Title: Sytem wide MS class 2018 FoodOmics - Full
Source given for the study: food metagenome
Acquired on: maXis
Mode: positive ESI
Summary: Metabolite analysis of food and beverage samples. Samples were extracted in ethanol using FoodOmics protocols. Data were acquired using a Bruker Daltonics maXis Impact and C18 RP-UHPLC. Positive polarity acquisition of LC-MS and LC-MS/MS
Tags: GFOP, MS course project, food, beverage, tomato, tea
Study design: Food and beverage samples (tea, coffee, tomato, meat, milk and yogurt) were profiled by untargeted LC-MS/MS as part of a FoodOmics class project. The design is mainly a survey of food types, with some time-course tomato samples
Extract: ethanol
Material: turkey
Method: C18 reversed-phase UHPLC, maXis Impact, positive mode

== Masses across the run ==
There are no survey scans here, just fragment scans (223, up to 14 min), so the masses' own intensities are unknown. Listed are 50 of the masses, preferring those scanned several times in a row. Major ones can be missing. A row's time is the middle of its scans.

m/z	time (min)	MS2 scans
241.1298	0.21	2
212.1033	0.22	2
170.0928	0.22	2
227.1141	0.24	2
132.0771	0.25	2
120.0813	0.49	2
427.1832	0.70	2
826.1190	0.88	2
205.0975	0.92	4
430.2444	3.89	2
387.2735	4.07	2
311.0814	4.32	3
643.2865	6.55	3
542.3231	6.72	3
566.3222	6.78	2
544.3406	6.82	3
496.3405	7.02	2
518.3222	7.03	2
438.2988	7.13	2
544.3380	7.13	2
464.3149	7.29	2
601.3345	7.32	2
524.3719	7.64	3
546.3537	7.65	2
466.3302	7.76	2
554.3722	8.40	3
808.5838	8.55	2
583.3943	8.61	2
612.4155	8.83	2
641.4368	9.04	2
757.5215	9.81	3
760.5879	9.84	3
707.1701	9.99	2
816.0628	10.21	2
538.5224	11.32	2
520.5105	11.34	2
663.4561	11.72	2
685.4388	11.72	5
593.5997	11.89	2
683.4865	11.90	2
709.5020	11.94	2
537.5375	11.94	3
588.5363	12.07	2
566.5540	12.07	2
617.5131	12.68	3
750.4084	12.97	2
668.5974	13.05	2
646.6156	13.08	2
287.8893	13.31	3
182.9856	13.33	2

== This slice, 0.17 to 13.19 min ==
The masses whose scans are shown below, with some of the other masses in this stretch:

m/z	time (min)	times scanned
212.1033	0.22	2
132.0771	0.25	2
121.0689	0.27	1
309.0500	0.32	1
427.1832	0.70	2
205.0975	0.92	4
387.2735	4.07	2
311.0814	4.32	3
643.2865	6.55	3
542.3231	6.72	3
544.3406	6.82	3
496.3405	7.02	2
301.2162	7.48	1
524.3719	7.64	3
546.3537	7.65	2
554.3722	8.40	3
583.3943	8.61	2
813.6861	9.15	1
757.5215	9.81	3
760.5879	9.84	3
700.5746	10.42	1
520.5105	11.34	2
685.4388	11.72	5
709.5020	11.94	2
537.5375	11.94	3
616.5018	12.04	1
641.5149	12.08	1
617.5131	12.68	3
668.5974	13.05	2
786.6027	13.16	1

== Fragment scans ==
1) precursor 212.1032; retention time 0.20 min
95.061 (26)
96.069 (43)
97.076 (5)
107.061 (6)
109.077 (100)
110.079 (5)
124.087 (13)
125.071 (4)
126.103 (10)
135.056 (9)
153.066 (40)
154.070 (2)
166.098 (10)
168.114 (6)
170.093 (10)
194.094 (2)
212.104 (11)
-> [M+H]+ of C9H13N3O3, probably N-Acetyl-3-methylhistidine, CC(=O)NC(Cc1cncn1C)C(=O)O. (p = 0.78). Likely class: Carboxylic acids and derivatives.
Possible structures for C9H13N3O3 [M+H]+ (probability):
- N-Acetyl-3-methylhistidine, CC(=O)NC(Cc1cncn1C)C(=O)O (0.78)
- N-Acetyl-1-methyl-histidine, CC(=O)NC(Cc1cn(C)cn1)C(=O)O (0.03)
- something else (0.19)
Assigned peaks:
- 212.104 C9H14N3O3+ precursor
- 170.093 C7H12N3O2+ (C2H2O lost)
- 168.114 C8H14N3O+ (CO2 lost)
- 166.098 C8H12N3O+ (CH2O2 lost)
- 153.066 C7H9N2O2+ (C2H5NO lost)
- 135.056 C7H7N2O+ (C2H7NO2 lost)
- 126.103 C6H12N3+ (C3H2O3 lost)
- 125.071 C6H9N2O+ (C3H5NO2 lost)
- 124.087 C6H10N3+ (C3H4O3 lost)
- 109.077 C6H9N2+
- 107.061 C6H7N2+
- 97.076 C5H9N2+
- 95.061 C5H7N2+

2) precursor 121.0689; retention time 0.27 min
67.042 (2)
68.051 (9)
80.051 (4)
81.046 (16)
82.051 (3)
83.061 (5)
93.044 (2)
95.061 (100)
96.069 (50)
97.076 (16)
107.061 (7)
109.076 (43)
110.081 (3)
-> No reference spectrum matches. Formula: undetermined.

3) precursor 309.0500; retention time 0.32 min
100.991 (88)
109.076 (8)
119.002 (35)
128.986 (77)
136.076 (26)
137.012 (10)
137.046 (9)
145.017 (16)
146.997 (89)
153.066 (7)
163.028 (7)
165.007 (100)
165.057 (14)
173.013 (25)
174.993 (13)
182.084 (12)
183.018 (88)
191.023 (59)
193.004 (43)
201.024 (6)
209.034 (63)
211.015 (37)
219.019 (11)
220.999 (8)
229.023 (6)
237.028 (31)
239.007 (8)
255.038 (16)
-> Probably not a sample metabolite as such: calcium adduct ion, CaC9H17O9+. (p = 0.72)

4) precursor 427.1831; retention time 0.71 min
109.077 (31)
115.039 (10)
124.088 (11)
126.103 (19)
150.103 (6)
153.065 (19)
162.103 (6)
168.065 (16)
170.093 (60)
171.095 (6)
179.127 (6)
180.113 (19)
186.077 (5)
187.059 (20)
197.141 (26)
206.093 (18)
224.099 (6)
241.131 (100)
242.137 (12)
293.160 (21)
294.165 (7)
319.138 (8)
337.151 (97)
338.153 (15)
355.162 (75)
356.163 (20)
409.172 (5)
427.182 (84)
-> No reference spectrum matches. Formula: undetermined. Fragments with one fitting formula: 170.093 C7H12N3O2+, 162.103 C9H12N3+, 150.103 C8H12N3+, 126.103 C6H12N3+, 115.039 C5H7O3+, 109.077 C6H9N2+.

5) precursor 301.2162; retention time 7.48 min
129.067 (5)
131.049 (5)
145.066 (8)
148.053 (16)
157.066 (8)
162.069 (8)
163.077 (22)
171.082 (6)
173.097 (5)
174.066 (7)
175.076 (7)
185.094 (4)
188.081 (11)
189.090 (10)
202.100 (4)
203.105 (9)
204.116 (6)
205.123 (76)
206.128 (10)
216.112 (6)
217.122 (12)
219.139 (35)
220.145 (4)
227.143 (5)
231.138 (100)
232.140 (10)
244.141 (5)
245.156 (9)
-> The ion is C20H29O2+. (p = 1.00).
Possible structures for C20H28O2 [M+H]+ (probability):
- C=C(C)c1cc2c(c(OC)c1O)C1(C)CCCC(C)(C)C1C2 (0.09)
- COc1c(C(C)C)cc2c(c1O)C1=C(CC2)C(C)(C)CCC1 (in silico) (0.03)
- something else (0.88)
Assigned peaks:
- 227.143 C16H19O+ (C4H10O lost)
- 219.139 C14H19O2+ (C6H10 lost)
- 205.123 C13H17O2+ (C7H12 lost)
- 175.076 C11H11O2+
- 173.097 C12H13O+
- 171.082 C12H11O+
- 163.077 C10H11O2+
- 157.066 C11H9O+
- 148.053 C9H8O2+•
- 145.066 C10H9O+
- 131.049 C9H7O+

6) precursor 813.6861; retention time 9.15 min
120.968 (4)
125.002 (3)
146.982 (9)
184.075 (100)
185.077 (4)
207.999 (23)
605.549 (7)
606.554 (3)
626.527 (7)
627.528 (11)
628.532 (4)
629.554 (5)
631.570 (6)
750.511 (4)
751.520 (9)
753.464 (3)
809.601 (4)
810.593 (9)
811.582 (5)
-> Ion C47H94N2O6P+, likely [M+H]+ of C47H93N2O6P; structure open. (p = 0.89). Likely class: Sphingolipids.
Assigned peaks:
- 627.528 C36H72N2O4P+
- 184.075 C5H15NO4P+

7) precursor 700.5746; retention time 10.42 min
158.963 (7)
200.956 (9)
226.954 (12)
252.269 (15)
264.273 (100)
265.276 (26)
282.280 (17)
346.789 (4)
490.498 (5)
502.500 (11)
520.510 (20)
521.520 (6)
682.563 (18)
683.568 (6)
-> The ion is C40H78NO8+. This scan alone may not settle the call. Much of the strong signal is not assigned to this ion.

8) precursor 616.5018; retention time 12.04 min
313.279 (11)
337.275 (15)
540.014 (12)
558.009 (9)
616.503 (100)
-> Ion formula probably C37H68NaO5+. The selected precursor is its M+1 isotope peak.

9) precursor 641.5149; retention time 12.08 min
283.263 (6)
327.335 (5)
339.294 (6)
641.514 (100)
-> Ion formula probably C41H69O5+.

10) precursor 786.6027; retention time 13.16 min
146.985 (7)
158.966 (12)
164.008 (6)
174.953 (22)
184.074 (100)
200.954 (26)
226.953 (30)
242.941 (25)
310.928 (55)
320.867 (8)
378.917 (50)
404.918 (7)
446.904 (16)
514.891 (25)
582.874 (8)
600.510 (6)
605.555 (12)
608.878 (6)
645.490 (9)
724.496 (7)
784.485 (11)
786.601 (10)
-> The ion is C44H85NO8P+. Much of the strong signal is not assigned to this ion.

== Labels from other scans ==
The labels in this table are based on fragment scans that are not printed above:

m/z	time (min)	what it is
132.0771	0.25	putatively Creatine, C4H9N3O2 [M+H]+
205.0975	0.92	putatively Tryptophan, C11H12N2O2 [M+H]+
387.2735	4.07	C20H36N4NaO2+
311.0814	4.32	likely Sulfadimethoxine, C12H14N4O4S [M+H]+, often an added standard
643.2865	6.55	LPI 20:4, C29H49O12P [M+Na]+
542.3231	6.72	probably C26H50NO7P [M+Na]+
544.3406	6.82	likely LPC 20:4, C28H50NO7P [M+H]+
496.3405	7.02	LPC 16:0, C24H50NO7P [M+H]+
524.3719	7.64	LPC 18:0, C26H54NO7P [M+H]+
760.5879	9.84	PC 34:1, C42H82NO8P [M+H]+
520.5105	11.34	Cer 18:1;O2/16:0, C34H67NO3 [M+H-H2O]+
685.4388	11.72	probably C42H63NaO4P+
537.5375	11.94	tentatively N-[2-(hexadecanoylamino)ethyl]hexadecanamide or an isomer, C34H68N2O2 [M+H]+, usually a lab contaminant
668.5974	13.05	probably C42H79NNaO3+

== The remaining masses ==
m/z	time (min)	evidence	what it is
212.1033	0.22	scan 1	likely N-Acetyl-3-methylhistidine, C9H13N3O3 [M+H]+
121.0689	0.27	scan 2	no label
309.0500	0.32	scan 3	probably a calcium adduct ion
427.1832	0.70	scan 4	no label
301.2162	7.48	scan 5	C20H29O2+
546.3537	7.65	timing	probably [M+Na]+ of the molecule that gives 524.3719 (LPC 18:0)
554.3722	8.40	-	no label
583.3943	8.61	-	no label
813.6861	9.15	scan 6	probably C47H93N2O6P [M+H]+
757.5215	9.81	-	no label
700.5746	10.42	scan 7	probably C40H78NO8+ (the spectrum may be mixed)
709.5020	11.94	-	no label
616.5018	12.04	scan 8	perhaps an isotope peak of C37H68NaO5+
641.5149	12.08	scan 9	tentatively C41H69O5+
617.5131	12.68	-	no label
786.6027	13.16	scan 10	probably C44H85NO8P+ (the spectrum may be mixed)

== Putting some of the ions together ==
- At 7.64 min, 2 masses probably come from one molecule, LPC 18:0 (C26H54NO7P): 524.3719 [M+H]+ and 546.3537 [M+Na]+.